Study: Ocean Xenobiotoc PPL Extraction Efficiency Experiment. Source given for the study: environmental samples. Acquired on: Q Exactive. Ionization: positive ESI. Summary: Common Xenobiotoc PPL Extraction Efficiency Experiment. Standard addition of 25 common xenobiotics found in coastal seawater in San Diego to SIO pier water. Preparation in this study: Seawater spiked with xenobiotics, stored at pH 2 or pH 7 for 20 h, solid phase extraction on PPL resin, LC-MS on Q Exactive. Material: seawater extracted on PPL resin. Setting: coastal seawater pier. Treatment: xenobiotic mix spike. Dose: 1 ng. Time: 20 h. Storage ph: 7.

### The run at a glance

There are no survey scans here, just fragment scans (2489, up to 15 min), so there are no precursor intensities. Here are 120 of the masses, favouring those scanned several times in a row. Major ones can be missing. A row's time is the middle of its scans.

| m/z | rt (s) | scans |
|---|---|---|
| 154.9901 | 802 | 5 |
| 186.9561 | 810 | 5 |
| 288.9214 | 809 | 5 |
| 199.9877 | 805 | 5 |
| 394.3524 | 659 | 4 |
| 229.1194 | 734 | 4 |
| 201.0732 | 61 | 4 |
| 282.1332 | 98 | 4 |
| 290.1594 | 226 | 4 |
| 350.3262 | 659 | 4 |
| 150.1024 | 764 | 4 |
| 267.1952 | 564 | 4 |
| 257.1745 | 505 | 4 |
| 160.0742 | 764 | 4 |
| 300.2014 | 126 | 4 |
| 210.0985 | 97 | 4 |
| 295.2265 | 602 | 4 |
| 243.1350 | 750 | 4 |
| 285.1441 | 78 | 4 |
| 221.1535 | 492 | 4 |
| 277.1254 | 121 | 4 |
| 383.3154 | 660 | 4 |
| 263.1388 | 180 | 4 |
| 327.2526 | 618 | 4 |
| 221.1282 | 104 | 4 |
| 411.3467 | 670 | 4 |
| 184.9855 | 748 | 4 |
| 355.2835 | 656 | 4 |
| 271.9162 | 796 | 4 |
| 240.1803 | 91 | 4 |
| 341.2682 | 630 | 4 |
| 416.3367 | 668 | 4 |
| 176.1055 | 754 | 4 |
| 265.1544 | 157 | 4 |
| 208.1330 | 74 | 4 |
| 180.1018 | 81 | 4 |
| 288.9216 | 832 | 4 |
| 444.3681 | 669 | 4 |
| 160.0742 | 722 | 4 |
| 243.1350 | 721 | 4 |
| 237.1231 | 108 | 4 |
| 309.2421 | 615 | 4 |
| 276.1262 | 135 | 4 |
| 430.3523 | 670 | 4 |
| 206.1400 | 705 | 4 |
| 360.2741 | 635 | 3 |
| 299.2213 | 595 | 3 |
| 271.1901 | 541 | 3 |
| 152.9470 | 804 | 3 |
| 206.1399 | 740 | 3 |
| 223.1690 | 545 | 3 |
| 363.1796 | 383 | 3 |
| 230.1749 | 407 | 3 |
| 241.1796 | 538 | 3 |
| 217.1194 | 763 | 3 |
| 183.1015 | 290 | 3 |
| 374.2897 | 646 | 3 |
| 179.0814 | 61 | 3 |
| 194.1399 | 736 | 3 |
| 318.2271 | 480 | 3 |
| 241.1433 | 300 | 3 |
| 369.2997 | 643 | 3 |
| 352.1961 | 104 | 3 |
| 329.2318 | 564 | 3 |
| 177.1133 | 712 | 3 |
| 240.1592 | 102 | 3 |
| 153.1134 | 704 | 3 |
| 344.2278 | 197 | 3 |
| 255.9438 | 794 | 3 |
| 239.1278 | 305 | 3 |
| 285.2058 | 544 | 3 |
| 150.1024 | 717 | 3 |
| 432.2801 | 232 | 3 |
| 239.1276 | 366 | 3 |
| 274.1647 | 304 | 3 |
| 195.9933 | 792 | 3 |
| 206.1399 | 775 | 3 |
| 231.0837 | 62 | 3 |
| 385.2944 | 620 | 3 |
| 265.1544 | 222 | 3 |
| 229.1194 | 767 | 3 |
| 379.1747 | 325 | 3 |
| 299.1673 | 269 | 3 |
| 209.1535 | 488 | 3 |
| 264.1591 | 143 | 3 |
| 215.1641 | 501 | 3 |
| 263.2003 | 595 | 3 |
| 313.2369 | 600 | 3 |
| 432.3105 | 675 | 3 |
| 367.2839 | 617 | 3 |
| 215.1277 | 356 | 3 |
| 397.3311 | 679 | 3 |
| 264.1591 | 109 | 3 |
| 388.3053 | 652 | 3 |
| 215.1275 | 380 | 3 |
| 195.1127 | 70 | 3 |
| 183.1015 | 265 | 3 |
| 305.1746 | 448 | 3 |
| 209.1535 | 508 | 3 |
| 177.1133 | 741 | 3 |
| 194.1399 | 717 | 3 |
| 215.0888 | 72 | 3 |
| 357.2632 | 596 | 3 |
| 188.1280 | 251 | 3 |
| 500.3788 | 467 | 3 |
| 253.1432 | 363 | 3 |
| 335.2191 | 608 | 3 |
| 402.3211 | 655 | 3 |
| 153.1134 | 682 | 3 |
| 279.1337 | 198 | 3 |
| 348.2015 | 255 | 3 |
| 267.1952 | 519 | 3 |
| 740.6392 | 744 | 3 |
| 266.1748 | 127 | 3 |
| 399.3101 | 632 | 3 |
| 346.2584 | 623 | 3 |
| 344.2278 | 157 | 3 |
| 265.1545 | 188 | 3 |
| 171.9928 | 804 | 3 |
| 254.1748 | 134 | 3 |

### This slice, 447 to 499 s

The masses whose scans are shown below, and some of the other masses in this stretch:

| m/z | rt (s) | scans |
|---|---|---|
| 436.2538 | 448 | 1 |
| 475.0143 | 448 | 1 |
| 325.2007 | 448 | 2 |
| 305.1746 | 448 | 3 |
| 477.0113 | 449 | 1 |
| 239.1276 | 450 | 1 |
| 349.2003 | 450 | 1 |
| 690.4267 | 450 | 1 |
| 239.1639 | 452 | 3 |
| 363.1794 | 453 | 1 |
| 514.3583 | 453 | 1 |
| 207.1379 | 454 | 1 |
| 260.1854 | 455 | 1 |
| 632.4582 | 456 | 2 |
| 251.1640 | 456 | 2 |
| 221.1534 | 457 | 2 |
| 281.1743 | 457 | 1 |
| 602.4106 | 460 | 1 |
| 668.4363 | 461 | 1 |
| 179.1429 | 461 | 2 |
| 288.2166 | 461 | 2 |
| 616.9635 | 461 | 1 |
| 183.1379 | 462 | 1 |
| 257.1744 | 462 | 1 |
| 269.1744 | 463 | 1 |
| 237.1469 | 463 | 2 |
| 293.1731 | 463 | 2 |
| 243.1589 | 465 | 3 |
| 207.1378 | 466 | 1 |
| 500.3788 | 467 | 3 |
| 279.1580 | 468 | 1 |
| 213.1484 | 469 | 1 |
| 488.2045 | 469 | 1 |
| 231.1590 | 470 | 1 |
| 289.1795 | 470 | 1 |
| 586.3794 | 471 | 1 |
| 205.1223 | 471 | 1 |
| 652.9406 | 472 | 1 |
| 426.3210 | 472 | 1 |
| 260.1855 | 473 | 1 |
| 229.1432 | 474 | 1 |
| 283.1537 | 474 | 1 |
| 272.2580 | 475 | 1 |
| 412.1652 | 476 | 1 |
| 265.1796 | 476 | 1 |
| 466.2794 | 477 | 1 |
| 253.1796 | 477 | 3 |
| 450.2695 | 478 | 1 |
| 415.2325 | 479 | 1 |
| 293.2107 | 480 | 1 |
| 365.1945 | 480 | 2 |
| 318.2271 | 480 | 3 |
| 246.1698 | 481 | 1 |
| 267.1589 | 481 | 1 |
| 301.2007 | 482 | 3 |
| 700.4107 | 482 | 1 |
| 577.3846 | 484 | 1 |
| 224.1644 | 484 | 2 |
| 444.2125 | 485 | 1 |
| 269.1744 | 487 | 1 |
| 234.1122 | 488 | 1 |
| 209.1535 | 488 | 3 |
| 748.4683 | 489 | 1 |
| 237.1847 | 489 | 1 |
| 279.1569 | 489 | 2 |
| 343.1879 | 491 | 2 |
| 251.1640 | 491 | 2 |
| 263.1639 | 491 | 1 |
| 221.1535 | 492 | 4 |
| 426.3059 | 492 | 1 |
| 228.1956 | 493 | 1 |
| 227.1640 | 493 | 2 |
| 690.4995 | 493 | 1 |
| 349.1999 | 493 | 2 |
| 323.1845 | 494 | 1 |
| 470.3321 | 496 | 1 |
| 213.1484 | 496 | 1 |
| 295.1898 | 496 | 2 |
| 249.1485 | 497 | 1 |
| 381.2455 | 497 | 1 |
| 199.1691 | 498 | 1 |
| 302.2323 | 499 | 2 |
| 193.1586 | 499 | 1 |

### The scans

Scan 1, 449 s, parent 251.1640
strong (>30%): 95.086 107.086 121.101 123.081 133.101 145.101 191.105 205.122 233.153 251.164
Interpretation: C15H23O3+; most likely C15H22O3 as [M+H]+. No structure assigned.
Fragment ions:
251.164 = C15H23O3+ (precursor)
233.153 = C15H21O2+ loss of H2O
205.122 = C13H17O2+ loss of C2H6O
145.101 = C11H13+
107.086 = C8H11+
95.086 = C7H11+
Candidates for C15H22O3 [M+H]+, with the chance of each:
2-cis,4-trans-xanthoxin, CC(C=CC12OC1(C)CC(O)CC2(C)C)=CC=O: 0.12
Cladosacid, CC(=CC(=O)O)CCC1C(C)=CC(=O)CC1(C)C: 0.04
not listed: 0.84

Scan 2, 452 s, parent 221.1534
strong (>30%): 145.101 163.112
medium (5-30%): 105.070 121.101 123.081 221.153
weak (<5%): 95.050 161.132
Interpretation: Ion formula C14H21O2+; adduct and structure open.
Fragment ions:
221.153 = C14H21O2+ (precursor)
163.112 = C11H15O+ loss of C3H6O
161.132 = C12H17+ loss of C2H4O2
145.101 = C11H13+ loss of C3H8O2
105.070 = C8H9+
95.050 = C6H7O+

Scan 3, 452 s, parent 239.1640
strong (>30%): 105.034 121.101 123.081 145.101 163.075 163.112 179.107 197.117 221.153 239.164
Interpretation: Ion formula C14H23O3+; adduct and structure open.
Fragment ions:
239.164 = C14H23O3+ (precursor)
221.153 = C14H21O2+ loss of H2O
197.117 = C11H17O3+ loss of C3H6
179.107 = C11H15O2+ loss of C3H8O
163.112 = C11H15O+ loss of C3H8O2
145.101 = C11H13+
105.034 = C7H5O+

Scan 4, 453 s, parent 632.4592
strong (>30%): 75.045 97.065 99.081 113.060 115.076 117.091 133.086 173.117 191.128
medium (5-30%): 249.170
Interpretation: Tentatively CC(O)COC(C)COC(C)COC(COCC(C)OCC(C)OC(C)CO)COCC(C)OCC(C)OC(C)CO or a related isomer (C30H62O12, [M+NH4]+).
Fragment ions:
249.170 = C12H25O5+
191.128 = C9H19O4+
173.117 = C9H17O3+
117.091 = C6H13O2+
115.076 = C6H11O2+
113.060 = C6H9O2+
99.081 = C6H11O+
97.065 = C6H9O+
75.045 = C3H7O2+

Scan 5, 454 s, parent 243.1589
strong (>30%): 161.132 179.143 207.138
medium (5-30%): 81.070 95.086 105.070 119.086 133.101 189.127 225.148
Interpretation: C13H23O4+; most likely C13H22O4 as [M+H]+. No structure assigned.
Fragment ions:
225.148 = C13H21O3+ loss of H2O
207.138 = C13H19O2+ loss of 2 H2O
189.127 = C13H17O+ loss of 3 H2O
179.143 = C12H19O+ loss of CH2O2 + H2O
161.132 = C12H17+
119.086 = C9H11+
105.070 = C8H9+
95.086 = C7H11+
81.070 = C6H9+

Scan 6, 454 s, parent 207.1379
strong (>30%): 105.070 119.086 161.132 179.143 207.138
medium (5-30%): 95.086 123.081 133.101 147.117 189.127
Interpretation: Ion formula C13H19O2+; adduct and structure open.
Fragment ions:
207.138 = C13H19O2+ (precursor)
189.127 = C13H17O+ loss of H2O
179.143 = C12H19O+ loss of CO
161.132 = C12H17+ loss of CH2O2
147.117 = C11H15+ loss of C2H4O2
119.086 = C9H11+ loss of C4H8O2
105.070 = C8H9+
95.086 = C7H11+

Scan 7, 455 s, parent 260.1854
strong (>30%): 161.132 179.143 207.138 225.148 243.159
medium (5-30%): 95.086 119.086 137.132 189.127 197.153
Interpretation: C13H26NO4+; most likely C13H22O4 as [M+NH4]+. No structure assigned.
Fragment ions:
243.159 = C13H23O4+ loss of NH3
225.148 = C13H21O3+ loss of H2O + NH3
207.138 = C13H19O2+ loss of 2 H2O + NH3
197.153 = C12H21O2+ loss of CH5NO2
189.127 = C13H17O+
179.143 = C12H19O+
161.132 = C12H17+
137.132 = C10H17+
119.086 = C9H11+
95.086 = C7H11+

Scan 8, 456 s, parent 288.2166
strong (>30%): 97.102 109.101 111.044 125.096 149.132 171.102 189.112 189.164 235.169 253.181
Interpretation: Ion formula C15H30NO4+; adduct and structure open.
Fragment ions:
253.181 = C15H25O3+ loss of H2O + NH3
235.169 = C15H23O2+ loss of 2 H2O + NH3
189.164 = C14H21+
189.112 = C9H17O4+ loss of C6H13N
171.102 = C9H15O3+
149.132 = C11H17+
125.096 = C8H13O+
111.044 = C6H7O2+
109.101 = C8H13+
97.102 = C7H13+

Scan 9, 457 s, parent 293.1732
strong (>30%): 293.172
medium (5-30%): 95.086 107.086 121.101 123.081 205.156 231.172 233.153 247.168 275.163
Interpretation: Best ion formula, uncertain: C15H26NaO4+. A better scan would help confirm this.
Fragment ions:
293.172 = C15H26NaO4+ (precursor)
275.163 = C15H24NaO3+ loss of H2O
247.168 = C14H24NaO2+ loss of CH2O2
231.172 = C14H24NaO+ loss of CH2O3
205.156 = C12H22NaO+ loss of C3H4O3
107.086 = C8H11+
95.086 = C7H11+

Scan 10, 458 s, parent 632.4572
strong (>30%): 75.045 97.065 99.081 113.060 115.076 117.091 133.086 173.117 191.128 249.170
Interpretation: Tentatively CC(O)COC(C)COC(C)COC(COCC(C)OCC(C)OC(C)CO)COCC(C)OCC(C)OC(C)CO or a related isomer (C30H62O12, [M+NH4]+).
Fragment ions:
249.170 = C12H25O5+
191.128 = C9H19O4+
173.117 = C9H17O3+
117.091 = C6H13O2+
115.076 = C6H11O2+
113.060 = C6H9O2+
99.081 = C6H11O+
97.065 = C6H9O+
75.045 = C3H7O2+

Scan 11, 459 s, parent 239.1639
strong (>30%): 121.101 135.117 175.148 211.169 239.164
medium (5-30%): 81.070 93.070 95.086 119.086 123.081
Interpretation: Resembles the [M+H-H2O]+ spectrum of 5-hydroxyculmorin (CC1(C)C(O)CCC2(C)C3C(O)CC2(C)C(O)C31, m/z 237.1849); the precursor differs by +O -CH2. 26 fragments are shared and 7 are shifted. Ion formula C14H23O3+. The formula is firmer than the structure.
Fragment ions:
239.164 = C14H23O3+ (precursor)
175.148 = C13H19+ loss of CH2O2 + H2O
135.117 = C10H15+
119.086 = C9H11+
95.086 = C7H11+
93.070 = C7H9+
81.070 = C6H9+

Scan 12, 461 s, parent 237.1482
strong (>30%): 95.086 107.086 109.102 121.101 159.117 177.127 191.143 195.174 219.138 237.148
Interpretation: C14H21O3+; most likely C14H20O3 as [M+H]+. No structure assigned.
Fragment ions:
237.148 = C14H21O3+ (precursor)
219.138 = C14H19O2+ loss of H2O
191.143 = C13H19O+ loss of CH2O2
177.127 = C12H17O+ loss of C2H4O2
159.117 = C12H15+ loss of C2H6O3
109.102 = C8H13+
107.086 = C8H11+
95.086 = C7H11+

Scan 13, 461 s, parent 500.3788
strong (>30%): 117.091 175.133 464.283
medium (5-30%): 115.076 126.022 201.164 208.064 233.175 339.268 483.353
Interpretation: Likely PPG (8), CC(O)COC(C)COC(C)COC(C)COC(C)COC(C)COC(C)COC(C)CO or a close isomer (C24H50O9, [M+NH4]+).
Fragment ions:
483.353 = C24H51O9+ loss of NH3
233.175 = C12H25O4+
201.164 = C15H21+
175.133 = C9H19O3+
117.091 = C6H13O2+
115.076 = C6H11O2+
Candidates for C24H50O9 [M+NH4]+, with the chance of each:
PPG (8), CC(O)COC(C)COC(C)COC(C)COC(C)COC(C)COC(C)COC(C)CO: 0.21
not listed: 0.79

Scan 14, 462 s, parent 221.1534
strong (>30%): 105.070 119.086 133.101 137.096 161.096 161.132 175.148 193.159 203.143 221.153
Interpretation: Ion formula C14H21O2+; adduct and structure open.
Fragment ions:
221.153 = C14H21O2+ (precursor)
203.143 = C14H19O+ loss of H2O
193.159 = C13H21O+ loss of CO
175.148 = C13H19+ loss of CH2O2
161.132 = C12H17+ loss of C2H4O2
161.096 = C11H13O+ loss of C3H8O
137.096 = C9H13O+ loss of C5H8O
119.086 = C9H11+
105.070 = C8H9+

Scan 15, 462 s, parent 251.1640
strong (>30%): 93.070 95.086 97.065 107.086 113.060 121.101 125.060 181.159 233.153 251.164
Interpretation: Ion formula C15H23O3+; adduct and structure open.
Fragment ions:
251.164 = C15H23O3+ (precursor)
233.153 = C15H21O2+ loss of H2O
181.159 = C12H21O+ loss of C3H2O2
125.060 = C7H9O2+
113.060 = C6H9O2+
107.086 = C8H11+
97.065 = C6H9O+
95.086 = C7H11+
93.070 = C7H9+

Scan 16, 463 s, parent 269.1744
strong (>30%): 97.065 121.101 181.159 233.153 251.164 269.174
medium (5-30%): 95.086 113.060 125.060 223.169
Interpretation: Ion formula C15H25O4+; adduct and structure open.
Fragment ions:
269.174 = C15H25O4+ (precursor)
251.164 = C15H23O3+ loss of H2O
233.153 = C15H21O2+ loss of 2 H2O
223.169 = C14H23O2+ loss of CH2O2
181.159 = C12H21O+ loss of C3H4O3
125.060 = C7H9O2+
113.060 = C6H9O2+
97.065 = C6H9O+
95.086 = C7H11+

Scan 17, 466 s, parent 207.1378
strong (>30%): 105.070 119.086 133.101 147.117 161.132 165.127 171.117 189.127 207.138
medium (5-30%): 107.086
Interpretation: Ion formula C13H19O2+; adduct and structure open.
Fragment ions:
207.138 = C13H19O2+ (precursor)
189.127 = C13H17O+ loss of H2O
171.117 = C13H15+ loss of 2 H2O
165.127 = C11H17O+ loss of C2H2O
161.132 = C12H17+ loss of CH2O2
147.117 = C11H15+ loss of C2H4O2
119.086 = C9H11+ loss of C4H8O2
107.086 = C8H11+
105.070 = C8H9+

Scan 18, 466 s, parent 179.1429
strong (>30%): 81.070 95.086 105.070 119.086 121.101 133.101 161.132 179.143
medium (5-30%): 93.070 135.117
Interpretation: Ion formula C12H19O+; adduct and structure open.
Fragment ions:
179.143 = C12H19O+ (precursor)
161.132 = C12H17+ loss of H2O
135.117 = C10H15+ loss of C2H4O
119.086 = C9H11+ loss of C3H8O
105.070 = C8H9+ loss of C4H10O
95.086 = C7H11+ loss of C5H8O
93.070 = C7H9+ loss of C5H10O
81.070 = C6H9+ loss of C6H10O

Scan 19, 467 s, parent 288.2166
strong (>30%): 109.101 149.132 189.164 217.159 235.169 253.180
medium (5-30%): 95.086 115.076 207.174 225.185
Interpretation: C15H30NO4+; most likely C15H26O4 as [M+NH4]+. No structure assigned.
Fragment ions:
253.180 = C15H25O3+ loss of H2O + NH3
235.169 = C15H23O2+ loss of 2 H2O + NH3
225.185 = C14H25O2+ loss of CH5NO2
217.159 = C15H21O+
207.174 = C14H23O+
189.164 = C14H21+
149.132 = C11H17+
115.076 = C6H11O2+
109.101 = C8H13+
95.086 = C7H11+

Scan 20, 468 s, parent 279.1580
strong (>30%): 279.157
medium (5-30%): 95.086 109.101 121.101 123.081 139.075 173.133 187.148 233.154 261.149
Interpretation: Best ion formula, uncertain: C14H24NaO4+.
Fragment ions:
279.157 = C14H24NaO4+ (precursor)
187.148 = C14H19+
173.133 = C13H17+
139.075 = C8H11O2+
109.101 = C8H13+
95.086 = C7H11+

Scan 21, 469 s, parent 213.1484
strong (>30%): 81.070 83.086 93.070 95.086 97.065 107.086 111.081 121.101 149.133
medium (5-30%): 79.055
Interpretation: Ion formula C12H21O3+; adduct and structure open.
Fragment ions:
149.133 = C11H17+ loss of CH2O2 + H2O
111.081 = C7H11O+
107.086 = C8H11+
97.065 = C6H9O+
95.086 = C7H11+
93.070 = C7H9+
83.086 = C6H11+
81.070 = C6H9+
79.055 = C6H7+

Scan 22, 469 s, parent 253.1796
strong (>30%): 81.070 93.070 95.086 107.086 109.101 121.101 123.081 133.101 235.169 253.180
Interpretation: Ion formula C15H25O3+; adduct and structure open.
Fragment ions:
253.180 = C15H25O3+ (precursor)
235.169 = C15H23O2+ loss of H2O
109.101 = C8H13+
107.086 = C8H11+
95.086 = C7H11+
93.070 = C7H9+
81.070 = C6H9+

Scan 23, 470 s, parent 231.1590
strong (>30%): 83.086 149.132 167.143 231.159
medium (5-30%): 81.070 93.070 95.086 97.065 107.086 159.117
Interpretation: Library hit: Dodecanedioic acid; C12H22O4; [M+H]+; O=C(O)CCCCCCCCCCC(=O)O. Shorthand FA 12:1;O2. The spectrum does not place double bonds or branches.
Fragment ions:
231.159 = C12H23O4+ (precursor)
167.143 = C11H19O+ loss of CH2O2 + H2O
159.117 = C12H15+
149.132 = C11H17+
107.086 = C8H11+
97.065 = C6H9O+
95.086 = C7H11+
93.070 = C7H9+
83.086 = C6H11+
81.070 = C6H9+

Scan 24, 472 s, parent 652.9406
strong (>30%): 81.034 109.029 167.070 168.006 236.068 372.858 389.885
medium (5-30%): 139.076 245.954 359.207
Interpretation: By mass alone: 139.076 C8H11O2+, 109.029 C6H5O2+. No formula scored well. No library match.

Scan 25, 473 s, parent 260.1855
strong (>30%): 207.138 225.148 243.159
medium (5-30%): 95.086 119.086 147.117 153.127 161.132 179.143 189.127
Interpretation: Ion formula C13H26NO4+; adduct and structure open.
Fragment ions:
243.159 = C13H23O4+ loss of NH3
225.148 = C13H21O3+ loss of H2O + NH3
207.138 = C13H19O2+ loss of 2 H2O + NH3
189.127 = C13H17O+
179.143 = C12H19O+
161.132 = C12H17+
153.127 = C10H17O+
147.117 = C11H15+
119.086 = C9H11+
95.086 = C7H11+

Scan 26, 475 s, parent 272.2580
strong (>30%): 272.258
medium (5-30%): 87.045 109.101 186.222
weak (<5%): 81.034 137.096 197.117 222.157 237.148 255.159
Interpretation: Formula candidates: C16H34NO2+ 0.69. Top candidate: [M+H]+ of C16H33NO2. Under C16H34NO2+: peaks explained: 186.222 C12H28N+, 137.096 C9H13O+, 109.101 C8H13+, 87.045 C4H7O2+, 81.034 C5H5O+. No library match.

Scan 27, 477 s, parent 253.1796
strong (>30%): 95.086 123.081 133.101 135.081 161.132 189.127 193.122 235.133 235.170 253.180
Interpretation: C15H25O3+; most likely C15H24O3 as [M+H]+. No structure assigned.
Fragment ions:
253.180 = C15H25O3+ (precursor)
235.170 = C15H23O2+ loss of H2O
193.122 = C12H17O2+ loss of C3H8O
189.127 = C13H17O+
161.132 = C12H17+ loss of C3H8O3
135.081 = C9H11O+
95.086 = C7H11+

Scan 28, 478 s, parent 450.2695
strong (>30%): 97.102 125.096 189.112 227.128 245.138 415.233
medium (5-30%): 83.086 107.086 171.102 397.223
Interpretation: Best ion formula, uncertain: C21H40NO9+.
Fragment ions:
415.233 = C21H35O8+ loss of H2O + NH3
397.223 = C21H33O7+ loss of 2 H2O + NH3
245.138 = C12H21O5+
227.128 = C12H19O4+
189.112 = C9H17O4+
171.102 = C9H15O3+
125.096 = C8H13O+
107.086 = C8H11+
97.102 = C7H13+
83.086 = C6H11+

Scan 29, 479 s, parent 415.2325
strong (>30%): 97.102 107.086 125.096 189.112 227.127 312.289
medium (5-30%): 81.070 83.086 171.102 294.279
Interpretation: C21H35O8+; most likely C21H34O8 as [M+H]+. No structure assigned.
Fragment ions:
227.127 = C12H19O4+
189.112 = C9H17O4+
171.102 = C9H15O3+
125.096 = C8H13O+
107.086 = C8H11+
97.102 = C7H13+
83.086 = C6H11+
81.070 = C6H9+

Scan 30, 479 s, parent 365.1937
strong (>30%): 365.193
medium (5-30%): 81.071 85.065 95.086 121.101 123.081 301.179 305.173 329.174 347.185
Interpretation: Precursor loses H2O to 347.185, 2 H2O to 329.174, C2H4O2 to 305.173, CH2O2 + H2O to 301.179. By mass alone: 95.086 C7H11+, 85.065 C5H9O+. No formula scored well. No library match.

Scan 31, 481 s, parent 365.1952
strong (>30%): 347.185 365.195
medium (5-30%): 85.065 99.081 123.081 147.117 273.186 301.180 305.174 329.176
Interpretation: Ion formula C20H29O6+; adduct and structure open.
Fragment ions:
365.195 = C20H29O6+ (precursor)
329.176 = C20H25O4+ loss of 2 H2O
301.180 = C19H25O3+ loss of CH2O2 + H2O
273.186 = C18H25O2+ loss of C2H4O4
147.117 = C11H15+
99.081 = C6H11O+
85.065 = C5H9O+

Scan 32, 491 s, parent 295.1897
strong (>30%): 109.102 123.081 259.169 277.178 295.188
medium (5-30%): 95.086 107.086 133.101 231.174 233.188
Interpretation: Precursor loses 2 H2O to 259.169, CH2O2 + H2O to 231.174. By mass alone: 109.102 C8H13+, 107.086 C8H11+, 95.086 C7H11+. No formula scored well. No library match.

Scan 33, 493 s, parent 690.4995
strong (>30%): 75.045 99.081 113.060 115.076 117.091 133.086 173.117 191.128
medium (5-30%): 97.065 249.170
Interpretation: C33H72NO13+; most likely C33H68O13 as [M+NH4]+. No structure assigned.
Fragment ions:
249.170 = C12H25O5+
191.128 = C9H19O4+
173.117 = C9H17O3+
117.091 = C6H13O2+
115.076 = C6H11O2+
113.060 = C6H9O2+
99.081 = C6H11O+
97.065 = C6H9O+
75.045 = C3H7O2+

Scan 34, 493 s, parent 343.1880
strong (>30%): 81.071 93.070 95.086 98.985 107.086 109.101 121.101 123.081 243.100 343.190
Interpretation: Best ion formula, uncertain: C14H32O7P+. A better scan would help confirm this.
Fragment ions:
343.190 = C14H32O7P+ (precursor)
243.100 = C8H20O6P+
109.101 = C8H13+
107.086 = C8H11+
98.985 = H4O4P+
95.086 = C7H11+
93.070 = C7H9+
81.071 = C6H9+

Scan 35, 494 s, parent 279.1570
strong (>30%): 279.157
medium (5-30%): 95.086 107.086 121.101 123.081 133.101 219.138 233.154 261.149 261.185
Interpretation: Precursor loses C2H4O2 to 219.138. By mass alone: 107.086 C8H11+, 95.086 C7H11+. No formula scored well. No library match.

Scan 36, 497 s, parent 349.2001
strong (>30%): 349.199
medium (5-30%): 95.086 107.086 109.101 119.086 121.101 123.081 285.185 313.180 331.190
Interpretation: Precursor loses H2O to 331.190, 2 H2O to 313.180, CH2O2 + H2O to 285.185. By mass alone: 119.086 C9H11+, 109.101 C8H13+, 107.086 C8H11+, 95.086 C7H11+. No formula scored well. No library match.

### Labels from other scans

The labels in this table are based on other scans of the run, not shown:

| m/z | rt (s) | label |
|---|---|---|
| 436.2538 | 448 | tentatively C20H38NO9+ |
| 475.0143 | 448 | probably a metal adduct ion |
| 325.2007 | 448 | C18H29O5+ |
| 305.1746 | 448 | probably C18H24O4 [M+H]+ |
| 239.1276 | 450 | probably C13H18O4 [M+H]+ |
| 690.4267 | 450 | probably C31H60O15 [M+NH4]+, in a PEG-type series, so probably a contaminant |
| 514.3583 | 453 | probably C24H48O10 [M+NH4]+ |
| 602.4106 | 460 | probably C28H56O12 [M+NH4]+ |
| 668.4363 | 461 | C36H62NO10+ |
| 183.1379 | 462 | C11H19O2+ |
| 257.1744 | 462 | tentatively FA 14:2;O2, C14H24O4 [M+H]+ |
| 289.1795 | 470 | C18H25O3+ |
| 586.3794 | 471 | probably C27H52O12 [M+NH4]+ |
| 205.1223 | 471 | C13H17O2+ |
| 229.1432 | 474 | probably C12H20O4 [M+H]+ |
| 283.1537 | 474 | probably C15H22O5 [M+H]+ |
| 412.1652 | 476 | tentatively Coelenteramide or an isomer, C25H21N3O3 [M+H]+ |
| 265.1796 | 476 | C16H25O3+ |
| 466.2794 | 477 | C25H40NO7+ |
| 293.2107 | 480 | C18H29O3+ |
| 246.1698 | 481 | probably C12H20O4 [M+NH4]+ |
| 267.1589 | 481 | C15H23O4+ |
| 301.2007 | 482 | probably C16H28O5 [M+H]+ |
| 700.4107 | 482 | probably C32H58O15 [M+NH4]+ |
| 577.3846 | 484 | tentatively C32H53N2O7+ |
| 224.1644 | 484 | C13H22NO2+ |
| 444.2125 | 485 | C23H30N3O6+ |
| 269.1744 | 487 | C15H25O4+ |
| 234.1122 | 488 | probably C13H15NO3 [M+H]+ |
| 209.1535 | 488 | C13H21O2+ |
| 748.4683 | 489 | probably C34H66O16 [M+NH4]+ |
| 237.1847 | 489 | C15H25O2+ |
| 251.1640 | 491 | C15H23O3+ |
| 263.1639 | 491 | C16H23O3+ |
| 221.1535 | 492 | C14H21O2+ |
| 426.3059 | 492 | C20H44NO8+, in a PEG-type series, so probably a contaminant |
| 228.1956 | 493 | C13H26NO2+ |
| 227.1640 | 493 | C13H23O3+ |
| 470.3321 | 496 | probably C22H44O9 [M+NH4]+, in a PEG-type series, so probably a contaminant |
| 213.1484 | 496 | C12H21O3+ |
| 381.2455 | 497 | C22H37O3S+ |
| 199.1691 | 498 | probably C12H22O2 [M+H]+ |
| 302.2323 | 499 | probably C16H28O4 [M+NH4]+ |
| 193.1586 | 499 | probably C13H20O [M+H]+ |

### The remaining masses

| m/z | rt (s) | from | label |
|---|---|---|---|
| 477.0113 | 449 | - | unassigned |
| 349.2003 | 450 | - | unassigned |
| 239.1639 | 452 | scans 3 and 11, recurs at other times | C14H23O3+ (perhaps background, or a peak's tail) |
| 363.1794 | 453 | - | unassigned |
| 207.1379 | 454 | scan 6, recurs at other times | C13H19O2+ (perhaps background, or a peak's tail) |
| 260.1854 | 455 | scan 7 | probably C13H22O4 [M+NH4]+ |
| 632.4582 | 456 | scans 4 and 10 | tentatively CC(O)COC(C)COC(C)COC(COCC(C)OCC(C)OC(C)CO)COCC(C)OCC(C)OC(C)CO or an isomer, C30H62O12 [M+NH4]+, usually a lab contaminant |
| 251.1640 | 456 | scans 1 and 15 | probably C15H22O3 [M+H]+ |
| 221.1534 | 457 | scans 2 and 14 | C14H21O2+ |
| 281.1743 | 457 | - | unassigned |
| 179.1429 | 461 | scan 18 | C12H19O+ |
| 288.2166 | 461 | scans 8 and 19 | probably C15H26O4 [M+NH4]+ |
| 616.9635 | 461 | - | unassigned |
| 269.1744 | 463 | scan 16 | C15H25O4+ |
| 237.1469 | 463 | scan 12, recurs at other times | probably C14H20O3 [M+H]+ (perhaps background, or a peak's tail) |
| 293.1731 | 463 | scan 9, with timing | probably [M+Na]+ of the molecule that gives 288.2166 (C15H26O4) |
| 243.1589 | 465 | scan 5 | probably C13H22O4 [M+H]+ |
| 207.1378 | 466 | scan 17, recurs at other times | C13H19O2+ (perhaps background, or a peak's tail) |
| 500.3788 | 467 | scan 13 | likely PPG (8) or an isomer, C24H50O9 [M+NH4]+, usually a lab contaminant |
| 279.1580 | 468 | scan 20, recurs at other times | tentatively C14H24NaO4+ (perhaps background, or a peak's tail) |
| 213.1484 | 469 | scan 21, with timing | probably [M+H-H2O]+ of the molecule that gives 231.1590 (putatively Dodecanedioic acid or an isomer) |
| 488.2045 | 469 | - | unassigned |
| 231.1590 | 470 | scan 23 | putatively Dodecanedioic acid or an isomer, C12H22O4 [M+H]+ |
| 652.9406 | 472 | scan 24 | unassigned |
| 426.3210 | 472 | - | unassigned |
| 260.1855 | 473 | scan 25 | C13H26NO4+ |
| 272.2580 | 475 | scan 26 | unassigned |
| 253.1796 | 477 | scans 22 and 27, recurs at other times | probably C15H24O3 [M+H]+ (perhaps background, or a peak's tail) |
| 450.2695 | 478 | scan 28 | tentatively C21H40NO9+ |
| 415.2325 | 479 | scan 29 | probably C21H34O8 [M+H]+ |
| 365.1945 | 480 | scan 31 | C20H29O6+ |
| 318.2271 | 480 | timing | probably [M+NH4]+ of the molecule that gives 301.2007 (C16H28O5) |
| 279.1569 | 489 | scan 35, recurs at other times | unassigned (perhaps background, or a peak's tail) |
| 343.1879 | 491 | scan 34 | tentatively C14H32O7P+ |
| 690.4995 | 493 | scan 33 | probably C33H68O13 [M+NH4]+ |
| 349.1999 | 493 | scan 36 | unassigned |
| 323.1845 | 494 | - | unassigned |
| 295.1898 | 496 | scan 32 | unassigned |
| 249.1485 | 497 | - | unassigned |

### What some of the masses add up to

- At 461 s, 2 masses probably come from one molecule, C15H26O4: 288.2166 [M+NH4]+ and 293.1731 [M+Na]+.
- At 470 s, 2 masses probably come from one molecule, putatively Dodecanedioic acid or an isomer (C12H22O4): 231.1590 [M+H]+ and 213.1484 [M+H-H2O]+.
- At 482 s, 2 masses probably come from one molecule, C16H28O5: 301.2007 [M+H]+ and 318.2271 [M+NH4]+.